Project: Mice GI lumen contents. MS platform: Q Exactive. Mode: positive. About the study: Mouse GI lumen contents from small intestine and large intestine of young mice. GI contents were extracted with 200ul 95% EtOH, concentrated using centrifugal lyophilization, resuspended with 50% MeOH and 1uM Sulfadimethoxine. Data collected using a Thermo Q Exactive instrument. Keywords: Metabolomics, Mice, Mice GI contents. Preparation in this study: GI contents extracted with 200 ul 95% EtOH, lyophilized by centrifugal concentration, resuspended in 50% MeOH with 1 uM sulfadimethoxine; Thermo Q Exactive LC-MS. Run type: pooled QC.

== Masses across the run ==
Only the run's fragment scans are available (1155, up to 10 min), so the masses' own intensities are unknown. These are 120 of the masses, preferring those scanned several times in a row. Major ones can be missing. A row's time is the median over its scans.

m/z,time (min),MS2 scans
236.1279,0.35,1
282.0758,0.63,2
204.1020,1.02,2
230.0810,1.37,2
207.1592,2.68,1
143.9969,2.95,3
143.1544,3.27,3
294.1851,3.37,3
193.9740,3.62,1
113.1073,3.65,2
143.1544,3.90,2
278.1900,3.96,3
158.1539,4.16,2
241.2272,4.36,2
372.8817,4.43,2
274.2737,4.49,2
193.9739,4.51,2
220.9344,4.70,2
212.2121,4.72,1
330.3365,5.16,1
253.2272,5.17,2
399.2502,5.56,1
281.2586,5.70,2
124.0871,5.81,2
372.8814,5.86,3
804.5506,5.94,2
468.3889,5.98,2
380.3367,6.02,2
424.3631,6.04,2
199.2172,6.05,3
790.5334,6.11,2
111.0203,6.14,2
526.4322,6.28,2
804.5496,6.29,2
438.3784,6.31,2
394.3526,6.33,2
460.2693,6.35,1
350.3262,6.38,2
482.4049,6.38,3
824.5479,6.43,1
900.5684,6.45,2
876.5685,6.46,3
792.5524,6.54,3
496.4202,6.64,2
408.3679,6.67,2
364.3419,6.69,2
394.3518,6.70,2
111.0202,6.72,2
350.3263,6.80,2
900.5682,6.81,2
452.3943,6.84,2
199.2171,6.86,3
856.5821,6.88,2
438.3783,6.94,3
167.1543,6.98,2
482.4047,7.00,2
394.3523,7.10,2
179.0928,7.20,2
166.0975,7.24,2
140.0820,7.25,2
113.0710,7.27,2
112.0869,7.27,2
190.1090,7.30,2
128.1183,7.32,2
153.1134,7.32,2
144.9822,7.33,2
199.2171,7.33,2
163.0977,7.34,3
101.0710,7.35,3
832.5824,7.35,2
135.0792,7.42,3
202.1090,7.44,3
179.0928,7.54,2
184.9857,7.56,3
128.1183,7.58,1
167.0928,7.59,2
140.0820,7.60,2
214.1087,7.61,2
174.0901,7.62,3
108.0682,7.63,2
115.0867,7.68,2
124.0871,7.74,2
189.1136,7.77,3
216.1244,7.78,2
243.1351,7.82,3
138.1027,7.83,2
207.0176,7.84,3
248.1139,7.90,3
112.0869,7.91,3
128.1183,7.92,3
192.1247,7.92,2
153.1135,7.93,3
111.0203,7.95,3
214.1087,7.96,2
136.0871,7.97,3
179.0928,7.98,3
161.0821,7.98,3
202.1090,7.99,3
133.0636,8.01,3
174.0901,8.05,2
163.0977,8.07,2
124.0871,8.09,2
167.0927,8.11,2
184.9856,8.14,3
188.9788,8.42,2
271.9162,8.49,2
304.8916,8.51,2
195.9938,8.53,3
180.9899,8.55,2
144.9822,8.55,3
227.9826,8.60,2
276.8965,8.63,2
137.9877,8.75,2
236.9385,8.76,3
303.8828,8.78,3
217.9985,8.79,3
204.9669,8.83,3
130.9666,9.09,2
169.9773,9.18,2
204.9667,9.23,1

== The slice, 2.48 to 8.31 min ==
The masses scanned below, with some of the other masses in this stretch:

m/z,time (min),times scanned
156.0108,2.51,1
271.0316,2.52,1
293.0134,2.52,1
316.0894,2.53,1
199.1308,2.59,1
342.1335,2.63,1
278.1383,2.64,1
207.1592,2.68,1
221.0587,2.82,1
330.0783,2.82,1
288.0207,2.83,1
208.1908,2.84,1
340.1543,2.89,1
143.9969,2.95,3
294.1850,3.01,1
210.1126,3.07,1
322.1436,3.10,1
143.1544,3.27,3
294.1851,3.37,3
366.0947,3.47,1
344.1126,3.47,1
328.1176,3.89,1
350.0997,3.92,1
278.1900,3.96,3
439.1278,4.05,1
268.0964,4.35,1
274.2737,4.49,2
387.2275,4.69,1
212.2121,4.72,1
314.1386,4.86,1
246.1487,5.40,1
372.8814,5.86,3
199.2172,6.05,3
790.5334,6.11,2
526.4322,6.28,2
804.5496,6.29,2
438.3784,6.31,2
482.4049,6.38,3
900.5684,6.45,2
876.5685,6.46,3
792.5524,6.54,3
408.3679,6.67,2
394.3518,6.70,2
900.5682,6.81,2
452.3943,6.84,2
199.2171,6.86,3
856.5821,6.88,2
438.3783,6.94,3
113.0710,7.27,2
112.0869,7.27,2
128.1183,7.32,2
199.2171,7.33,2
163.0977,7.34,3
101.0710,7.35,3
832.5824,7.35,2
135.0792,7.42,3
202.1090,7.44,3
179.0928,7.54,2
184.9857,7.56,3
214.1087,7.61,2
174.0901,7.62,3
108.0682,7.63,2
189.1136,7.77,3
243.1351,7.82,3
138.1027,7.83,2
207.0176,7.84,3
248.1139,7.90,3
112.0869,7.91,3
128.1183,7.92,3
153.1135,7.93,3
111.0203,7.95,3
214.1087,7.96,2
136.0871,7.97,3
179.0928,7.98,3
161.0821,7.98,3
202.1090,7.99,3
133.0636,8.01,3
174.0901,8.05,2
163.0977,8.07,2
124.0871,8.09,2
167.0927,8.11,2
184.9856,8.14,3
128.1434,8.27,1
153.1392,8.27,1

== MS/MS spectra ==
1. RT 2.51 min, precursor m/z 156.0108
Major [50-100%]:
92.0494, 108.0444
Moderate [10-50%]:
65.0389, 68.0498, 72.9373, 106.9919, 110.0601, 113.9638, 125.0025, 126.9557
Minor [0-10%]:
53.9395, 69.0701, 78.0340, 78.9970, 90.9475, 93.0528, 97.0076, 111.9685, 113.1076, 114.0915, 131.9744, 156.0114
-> Tentative composition C6H6NO2S+. Confidence 0.87.
Peak assignments: 156.0114 C6H6NO2S+ precursor; 113.9638 C3NO2S+ (loss of C3H6); 108.0444 C6H6NO+ (loss of OS); 92.0494 C6H6N+ (loss of O2S); 78.0340 C5H4N+ (loss of CH2O2S); 68.0498 C4H6N+ (loss of C2O2S); 65.0389 C5H5+ (loss of CHNO2S)

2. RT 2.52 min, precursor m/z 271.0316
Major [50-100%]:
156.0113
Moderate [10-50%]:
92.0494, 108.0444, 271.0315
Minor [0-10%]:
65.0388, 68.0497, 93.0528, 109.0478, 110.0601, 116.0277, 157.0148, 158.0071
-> Level 2: sulfamethizole | C9H10N4O2S2 | [M+H]+ | Cc1nnc(NS(=O)(=O)c2ccc(N)cc2)s1.
Peak assignments: 271.0315 C9H11N4O2S2+ precursor; 156.0113 C6H6NO2S+; 116.0277 C3H6N3S+; 108.0444 C6H6NO+; 92.0494 C6H6N+

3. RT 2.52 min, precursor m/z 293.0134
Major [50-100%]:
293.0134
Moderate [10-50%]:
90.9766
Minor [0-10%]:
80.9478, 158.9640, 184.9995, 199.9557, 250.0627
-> Appears at about the same time as scan 2, and together they fit one molecule, C9H10N4O2S2, as [M+H]+ there and [M+Na]+ here. The ion is then C9H10N4NaO2S2+.

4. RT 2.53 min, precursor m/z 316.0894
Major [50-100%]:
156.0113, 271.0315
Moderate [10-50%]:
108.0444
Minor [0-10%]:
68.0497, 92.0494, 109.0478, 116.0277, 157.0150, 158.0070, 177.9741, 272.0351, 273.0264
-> Precursor loses C2H7N to 271.0315. Small ions: 108.0444 C6H6NO+, 92.0494 C6H6N+. Formula: undetermined. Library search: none.

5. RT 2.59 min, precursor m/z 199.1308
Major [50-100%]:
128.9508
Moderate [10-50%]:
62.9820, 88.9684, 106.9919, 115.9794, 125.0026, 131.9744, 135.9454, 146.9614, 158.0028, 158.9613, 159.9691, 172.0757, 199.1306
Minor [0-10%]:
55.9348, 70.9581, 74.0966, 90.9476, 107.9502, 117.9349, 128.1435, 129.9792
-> Small ions: 74.0966 C4H12N+. Formula: undetermined. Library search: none.

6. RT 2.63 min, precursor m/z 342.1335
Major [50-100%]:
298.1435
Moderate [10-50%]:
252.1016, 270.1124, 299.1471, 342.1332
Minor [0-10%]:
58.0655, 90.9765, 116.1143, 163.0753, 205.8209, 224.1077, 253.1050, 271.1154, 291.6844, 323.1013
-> Precursor loses CO2 to 298.1435. Candidate ion formulas, none certain: C19H20NO5+ 0.91. If C19H20NO5+: fragments: 298.1435 C18H20NO3+, 270.1124 C16H16NO3+, 252.1016 C16H14NO2+, 224.1077 C15H14NO+, 163.0753 C10H11O2+, 58.0655 C3H8N+. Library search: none.

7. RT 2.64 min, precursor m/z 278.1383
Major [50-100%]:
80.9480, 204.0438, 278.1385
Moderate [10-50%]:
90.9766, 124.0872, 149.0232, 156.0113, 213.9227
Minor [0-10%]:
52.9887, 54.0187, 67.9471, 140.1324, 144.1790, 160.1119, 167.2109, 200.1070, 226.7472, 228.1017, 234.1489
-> Precursor loses CO2 to 234.1489. Small ions: 160.1119 C11H14N+, 124.0872 C6H10N3+. Formula: undetermined. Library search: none.

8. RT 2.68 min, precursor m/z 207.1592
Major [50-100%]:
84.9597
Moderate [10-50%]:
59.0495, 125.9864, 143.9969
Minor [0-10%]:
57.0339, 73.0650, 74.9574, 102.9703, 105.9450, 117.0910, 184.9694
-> Likely formula C10H22O4 ([M+H]+, ion C10H23O4+). Much of the strong signal is not assigned to this ion.

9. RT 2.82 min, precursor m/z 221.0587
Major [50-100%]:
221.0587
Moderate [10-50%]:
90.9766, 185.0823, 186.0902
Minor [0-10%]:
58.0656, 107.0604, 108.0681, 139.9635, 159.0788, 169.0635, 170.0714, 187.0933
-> Likely formula C10H9ClN4 ([M+H]+, ion C10H10ClN4+). Confidence 0.87.
Peak assignments: 221.0587 C10H10ClN4+ precursor; 186.0902 C10H10N4+•; 185.0823 C10H9N4+ (loss of HCl)
Chance of each structure for C10H9ClN4 [M+H]+: 4-N-(6-chloropyridazin-3-yl)benzene-1,4-diamine, Nc1ccc(Nc2ccc(Cl)nn2)cc1: 7%; Nc1ccc(Nc2nccc(Cl)n2)cc1 (in silico): 6%; 4-N-(5-chloropyrimidin-2-yl)benzene-1,4-diamine, Nc1ccc(Nc2ncc(Cl)cn2)cc1: 6%; something else: 81%

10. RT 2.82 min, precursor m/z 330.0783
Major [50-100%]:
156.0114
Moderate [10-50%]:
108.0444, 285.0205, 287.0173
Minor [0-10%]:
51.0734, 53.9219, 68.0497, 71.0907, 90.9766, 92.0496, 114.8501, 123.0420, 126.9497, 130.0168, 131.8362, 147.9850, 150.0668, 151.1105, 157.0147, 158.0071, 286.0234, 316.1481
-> Precursor loses C2H7N to 285.0205. Small ions: 108.0444 C6H6NO+, 92.0496 C6H6N+. Formula: undetermined. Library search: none.

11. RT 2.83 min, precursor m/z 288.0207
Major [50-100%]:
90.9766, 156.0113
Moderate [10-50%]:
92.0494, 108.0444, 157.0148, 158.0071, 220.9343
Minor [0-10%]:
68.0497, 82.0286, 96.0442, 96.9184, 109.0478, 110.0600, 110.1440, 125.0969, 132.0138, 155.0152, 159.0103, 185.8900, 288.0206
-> Tentatively Cc1onc(NS(=O)(=O)c2ccc(N)cc2)c1Cl (C10H10ClN3O3S, [M+H]+). Confidence 0.65.
Peak assignments: 288.0206 C10H11ClN3O3S+ precursor; 156.0113 C6H6NO2S+; 108.0444 C6H6NO+; 92.0494 C6H6N+
Chance of each structure for C10H10ClN3O3S [M+H]+: Cc1onc(NS(=O)(=O)c2ccc(N)cc2)c1Cl: 65%; something else: 35%

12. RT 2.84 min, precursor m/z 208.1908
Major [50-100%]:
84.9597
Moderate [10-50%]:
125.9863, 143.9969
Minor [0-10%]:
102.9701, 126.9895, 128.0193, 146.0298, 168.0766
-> Tentative composition C10H26NO3+. This spectrum alone may not be enough to confirm it. Much of the strong signal is not assigned to this ion.

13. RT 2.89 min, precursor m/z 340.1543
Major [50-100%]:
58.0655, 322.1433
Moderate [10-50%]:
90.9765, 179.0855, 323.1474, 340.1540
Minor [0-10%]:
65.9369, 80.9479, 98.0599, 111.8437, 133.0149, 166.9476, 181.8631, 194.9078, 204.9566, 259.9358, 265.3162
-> Precursor loses H2O to 322.1433. Small ions: 98.0599 C5H8NO+, 58.0655 C3H8N+. Formula: undetermined. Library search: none.

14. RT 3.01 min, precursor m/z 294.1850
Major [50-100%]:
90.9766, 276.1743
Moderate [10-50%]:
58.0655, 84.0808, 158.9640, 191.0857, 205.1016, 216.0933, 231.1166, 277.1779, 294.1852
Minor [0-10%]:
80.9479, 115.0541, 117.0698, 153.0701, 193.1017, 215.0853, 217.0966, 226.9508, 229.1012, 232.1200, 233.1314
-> [M+H]+ of C20H23NO, probably E-10-Hydroxyamitriptyline, CN(C)CCC=C1c2ccccc2CC(O)c2ccccc21. Confidence 0.71.
Peak assignments: 294.1852 C20H24NO+ precursor; 276.1743 C20H22N+ (loss of H2O); 231.1166 C18H15+; 216.0933 C17H12+•; 205.1016 C16H13+ (loss of C4H11NO); 193.1017 C15H13+; 191.0857 C15H11+; 117.0698 C9H9+; 84.0808 C5H10N+; 58.0655 C3H8N+ dimethyliminium
Chance of each structure for C20H23NO [M+H]+: E-10-Hydroxyamitriptyline, CN(C)CCC=C1c2ccccc2CC(O)c2ccccc21: 71%; CN(C)CCCC1(O)c2ccccc2C=Cc2ccccc21: 5%; something else: 24%

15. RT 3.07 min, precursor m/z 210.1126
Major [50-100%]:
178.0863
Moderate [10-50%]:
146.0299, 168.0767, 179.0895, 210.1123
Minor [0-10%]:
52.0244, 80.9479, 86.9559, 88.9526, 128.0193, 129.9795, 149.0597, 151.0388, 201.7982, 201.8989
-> Tentative composition C11H16NO3+. Confidence 0.85.
Peak assignments: 210.1123 C11H16NO3+ precursor; 178.0863 C10H12NO2+ (loss of CH4O); 149.0597 C9H9O2+ (loss of C2H7NO)

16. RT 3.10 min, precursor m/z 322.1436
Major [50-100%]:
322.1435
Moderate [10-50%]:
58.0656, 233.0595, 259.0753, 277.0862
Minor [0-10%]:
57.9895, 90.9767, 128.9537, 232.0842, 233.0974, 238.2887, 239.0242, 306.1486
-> Tentative composition C20H20NO3+. Confidence 0.84.
Peak assignments: 322.1435 C20H20NO3+ precursor; 277.0862 C18H13O3+ (loss of C2H7N); 259.0753 C18H11O2+; 233.0595 C16H9O2+ (loss of C4H11NO); 58.0656 C3H8N+

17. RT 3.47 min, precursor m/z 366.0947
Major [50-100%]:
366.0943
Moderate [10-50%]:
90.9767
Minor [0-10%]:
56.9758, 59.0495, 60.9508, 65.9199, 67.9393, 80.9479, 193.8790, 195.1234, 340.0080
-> Tentative composition C18H17NNaO6+. Another ion of the same compound would help confirm this.

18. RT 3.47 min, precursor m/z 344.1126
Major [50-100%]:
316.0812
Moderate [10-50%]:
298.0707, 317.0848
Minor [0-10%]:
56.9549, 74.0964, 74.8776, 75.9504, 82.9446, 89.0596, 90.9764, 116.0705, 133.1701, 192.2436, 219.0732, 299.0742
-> Likely formula C18H17NO6 ([M+H]+, ion C18H18NO6+). Confidence 0.75.
Peak assignments: 316.0812 C16H14NO6+ (loss of C2H4); 298.0707 C16H12NO5+ (loss of C2H6O)

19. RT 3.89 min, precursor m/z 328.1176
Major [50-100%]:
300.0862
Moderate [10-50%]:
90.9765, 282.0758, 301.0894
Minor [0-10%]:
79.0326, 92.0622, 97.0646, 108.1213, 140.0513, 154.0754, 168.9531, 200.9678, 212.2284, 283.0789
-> Precursor loses C2H4 to 300.0862, C2H6O to 282.0758. Formula: undetermined. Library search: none.

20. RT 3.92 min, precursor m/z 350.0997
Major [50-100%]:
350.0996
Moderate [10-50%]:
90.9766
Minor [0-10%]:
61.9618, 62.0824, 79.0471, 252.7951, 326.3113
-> Composition C18H17NNaO5+; not identified further. Another ion of the same compound would help confirm this.

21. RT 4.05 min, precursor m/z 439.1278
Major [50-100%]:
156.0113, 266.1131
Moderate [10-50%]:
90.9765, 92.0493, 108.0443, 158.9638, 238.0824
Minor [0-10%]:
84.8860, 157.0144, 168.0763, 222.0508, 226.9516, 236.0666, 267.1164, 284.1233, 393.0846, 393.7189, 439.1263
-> Small ions: 168.0763 C7H10N3O2+, 108.0443 C6H6NO+, 92.0493 C6H6N+. Formula: undetermined. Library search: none.

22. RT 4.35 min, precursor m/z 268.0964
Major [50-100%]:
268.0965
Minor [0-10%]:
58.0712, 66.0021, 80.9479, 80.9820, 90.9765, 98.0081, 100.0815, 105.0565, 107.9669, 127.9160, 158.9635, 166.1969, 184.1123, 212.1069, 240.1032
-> Composition C16H14NO3+; not identified further.

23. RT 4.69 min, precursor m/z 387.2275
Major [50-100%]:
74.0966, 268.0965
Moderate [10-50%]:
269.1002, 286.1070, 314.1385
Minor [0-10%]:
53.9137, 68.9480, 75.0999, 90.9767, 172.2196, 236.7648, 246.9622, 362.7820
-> Likely formula C22H30N2O4 ([M+H]+, ion C22H31N2O4+). Confidence 0.90.
Peak assignments: 314.1385 C18H20NO4+ (loss of C4H11N); 286.1070 C16H16NO4+; 74.0966 C4H12N+

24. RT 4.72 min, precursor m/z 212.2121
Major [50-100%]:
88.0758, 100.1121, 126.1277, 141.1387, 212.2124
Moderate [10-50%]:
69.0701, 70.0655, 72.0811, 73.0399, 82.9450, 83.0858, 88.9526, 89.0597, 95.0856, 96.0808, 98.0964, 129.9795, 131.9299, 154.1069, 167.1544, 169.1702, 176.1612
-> Likely formula C12H25N3 ([M+H]+, ion C12H26N3+). Confidence 0.85.
Peak assignments: 212.2124 C12H26N3+ precursor; 169.1702 C10H21N2+ (loss of C2H5N); 167.1544 C10H19N2+ (loss of C2H7N); 141.1387 C8H17N2+ (loss of C4H9N); 126.1277 C8H16N+ (loss of C4H10N2); 100.1121 C6H14N+; 98.0964 C6H12N+; 96.0808 C6H10N+; 95.0856 C7H11+; 83.0858 C6H11+; 72.0811 C4H10N+; 70.0655 C4H8N+; 69.0701 C5H9+

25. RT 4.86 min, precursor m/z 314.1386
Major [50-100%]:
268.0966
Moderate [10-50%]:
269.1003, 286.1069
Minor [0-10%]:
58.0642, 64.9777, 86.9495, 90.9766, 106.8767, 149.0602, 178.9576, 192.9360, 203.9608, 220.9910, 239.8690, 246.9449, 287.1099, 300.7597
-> [M+H]+ of C18H19NO4, probably Coumarin 314, CCOC(=O)c1cc2cc3c4c(c2oc1=O)CCCN4CCC3. This scan alone may not settle the call. Confidence 0.89.
Peak assignments: 286.1069 C16H16NO4+ (loss of C2H4); 268.0966 C16H14NO3+ (loss of C2H6O); 149.0602 C9H9O2+
Chance of each structure for C18H19NO4 [M+H]+: Coumarin 314, CCOC(=O)c1cc2cc3c4c(c2oc1=O)CCCN4CCC3: 89%; something else: 11%

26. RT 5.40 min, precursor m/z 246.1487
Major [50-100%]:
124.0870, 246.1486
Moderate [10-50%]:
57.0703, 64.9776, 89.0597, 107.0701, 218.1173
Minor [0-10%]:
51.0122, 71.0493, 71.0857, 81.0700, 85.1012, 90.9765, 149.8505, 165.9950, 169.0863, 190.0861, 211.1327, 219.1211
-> Precursor loses C2H4 to 218.1173. Small ions: 124.0870 C6H10N3+, 89.0597 C4H9O2+, 85.1012 C6H13+, 71.0857 C5H11+, 57.0703 C4H9+. Formula: undetermined. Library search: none.

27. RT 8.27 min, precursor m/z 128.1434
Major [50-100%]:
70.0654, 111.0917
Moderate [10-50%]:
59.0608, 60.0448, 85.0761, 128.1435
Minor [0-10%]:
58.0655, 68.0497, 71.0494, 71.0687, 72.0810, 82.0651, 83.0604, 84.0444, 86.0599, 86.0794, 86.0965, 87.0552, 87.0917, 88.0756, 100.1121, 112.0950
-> Likely formula C8H17N ([M+H]+, ion C8H18N+). Much of the strong signal is not assigned to this ion.

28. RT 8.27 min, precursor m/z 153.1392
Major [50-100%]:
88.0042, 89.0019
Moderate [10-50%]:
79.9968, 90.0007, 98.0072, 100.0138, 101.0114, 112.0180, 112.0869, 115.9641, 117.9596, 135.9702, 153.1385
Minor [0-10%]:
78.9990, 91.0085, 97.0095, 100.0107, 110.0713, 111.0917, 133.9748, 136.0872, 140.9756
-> Tentative composition C9H17N2+. This scan alone may not settle the call. Much of the strong signal is not assigned to this ion.

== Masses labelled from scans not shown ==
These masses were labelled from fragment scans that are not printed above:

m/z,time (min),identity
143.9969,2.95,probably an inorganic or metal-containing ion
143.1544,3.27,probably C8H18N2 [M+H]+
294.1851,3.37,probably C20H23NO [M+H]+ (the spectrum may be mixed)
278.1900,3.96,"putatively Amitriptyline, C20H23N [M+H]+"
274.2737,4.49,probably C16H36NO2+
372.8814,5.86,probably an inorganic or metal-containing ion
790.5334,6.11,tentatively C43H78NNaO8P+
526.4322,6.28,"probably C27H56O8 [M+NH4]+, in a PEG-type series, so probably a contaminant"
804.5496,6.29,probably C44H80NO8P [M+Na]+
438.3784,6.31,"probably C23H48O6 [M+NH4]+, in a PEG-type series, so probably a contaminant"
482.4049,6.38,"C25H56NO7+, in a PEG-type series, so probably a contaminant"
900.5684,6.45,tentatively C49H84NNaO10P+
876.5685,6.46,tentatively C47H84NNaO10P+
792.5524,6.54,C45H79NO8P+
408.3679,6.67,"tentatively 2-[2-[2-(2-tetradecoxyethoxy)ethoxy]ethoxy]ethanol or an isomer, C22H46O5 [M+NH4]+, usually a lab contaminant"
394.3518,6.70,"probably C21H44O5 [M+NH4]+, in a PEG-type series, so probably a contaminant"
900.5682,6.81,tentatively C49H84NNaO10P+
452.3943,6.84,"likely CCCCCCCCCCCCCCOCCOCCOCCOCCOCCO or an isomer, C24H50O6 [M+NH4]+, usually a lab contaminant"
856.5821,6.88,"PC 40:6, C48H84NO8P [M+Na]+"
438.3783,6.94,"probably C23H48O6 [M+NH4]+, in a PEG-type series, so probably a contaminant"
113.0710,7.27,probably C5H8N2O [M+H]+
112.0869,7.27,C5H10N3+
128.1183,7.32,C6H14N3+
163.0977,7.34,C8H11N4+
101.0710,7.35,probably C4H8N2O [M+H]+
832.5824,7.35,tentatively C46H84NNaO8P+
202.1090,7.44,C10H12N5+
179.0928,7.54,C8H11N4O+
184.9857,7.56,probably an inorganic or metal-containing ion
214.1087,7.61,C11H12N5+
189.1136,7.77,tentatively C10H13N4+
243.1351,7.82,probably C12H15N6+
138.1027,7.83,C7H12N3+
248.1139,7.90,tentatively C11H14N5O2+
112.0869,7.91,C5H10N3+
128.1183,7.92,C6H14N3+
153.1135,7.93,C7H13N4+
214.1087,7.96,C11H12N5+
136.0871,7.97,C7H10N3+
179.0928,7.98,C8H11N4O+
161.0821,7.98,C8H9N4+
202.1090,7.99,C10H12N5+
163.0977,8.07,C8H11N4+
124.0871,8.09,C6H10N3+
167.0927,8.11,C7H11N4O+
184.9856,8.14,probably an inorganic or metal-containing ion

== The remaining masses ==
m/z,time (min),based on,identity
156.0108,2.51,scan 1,tentatively C6H6NO2S+
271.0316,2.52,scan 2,"putatively sulfamethizole, C9H10N4O2S2 [M+H]+, often an added standard"
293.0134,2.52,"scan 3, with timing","probably [M+Na]+ of the molecule that gives 271.0316 (putatively sulfamethizole), often an added standard"
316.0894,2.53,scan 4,unknown
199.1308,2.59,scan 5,unknown
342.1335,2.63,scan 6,unknown
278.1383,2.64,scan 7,unknown
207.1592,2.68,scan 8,probably C10H22O4 [M+H]+ (the spectrum may be mixed)
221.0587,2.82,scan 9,probably C10H9ClN4 [M+H]+
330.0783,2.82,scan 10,unknown
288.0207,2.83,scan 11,"tentatively Cc1onc(NS(=O)(=O)c2ccc(N)cc2)c1Cl, C10H10ClN3O3S [M+H]+, often an added standard"
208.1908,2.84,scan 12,tentatively C10H26NO3+ (the spectrum may be mixed)
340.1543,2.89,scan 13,unknown
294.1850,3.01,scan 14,"likely E-10-Hydroxyamitriptyline, C20H23NO [M+H]+"
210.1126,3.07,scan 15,tentatively C11H16NO3+
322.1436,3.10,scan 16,tentatively C20H20NO3+
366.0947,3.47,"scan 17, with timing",probably [M+Na]+ of the molecule that gives 344.1126 (C18H17NO6)
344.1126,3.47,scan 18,probably C18H17NO6 [M+H]+
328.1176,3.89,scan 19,unknown
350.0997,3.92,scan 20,probably C18H17NNaO5+
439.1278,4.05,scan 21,unknown
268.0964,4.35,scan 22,probably C16H14NO3+
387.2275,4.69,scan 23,probably C22H30N2O4 [M+H]+
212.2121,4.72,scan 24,probably C12H25N3 [M+H]+
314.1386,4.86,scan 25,"likely Coumarin 314, C18H19NO4 [M+H]+, usually a lab contaminant"
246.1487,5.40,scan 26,unknown
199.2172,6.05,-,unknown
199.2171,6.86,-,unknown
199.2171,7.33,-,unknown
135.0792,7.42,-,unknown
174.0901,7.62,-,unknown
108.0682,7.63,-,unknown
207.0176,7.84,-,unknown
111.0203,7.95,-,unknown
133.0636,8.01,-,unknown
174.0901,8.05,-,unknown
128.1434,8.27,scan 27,probably C8H17N [M+H]+ (the spectrum may be mixed)
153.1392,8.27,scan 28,tentatively C9H17N2+ (the spectrum may be mixed)

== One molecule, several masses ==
- At 2.52 min, 2 masses probably come from one molecule, putatively sulfamethizole (C9H10N4O2S2), often an added standard: 271.0316 [M+H]+ and 293.0134 [M+Na]+.
- At 3.47 min, 2 masses probably come from one molecule, C18H17NO6: 344.1126 [M+H]+ and 366.0947 [M+Na]+.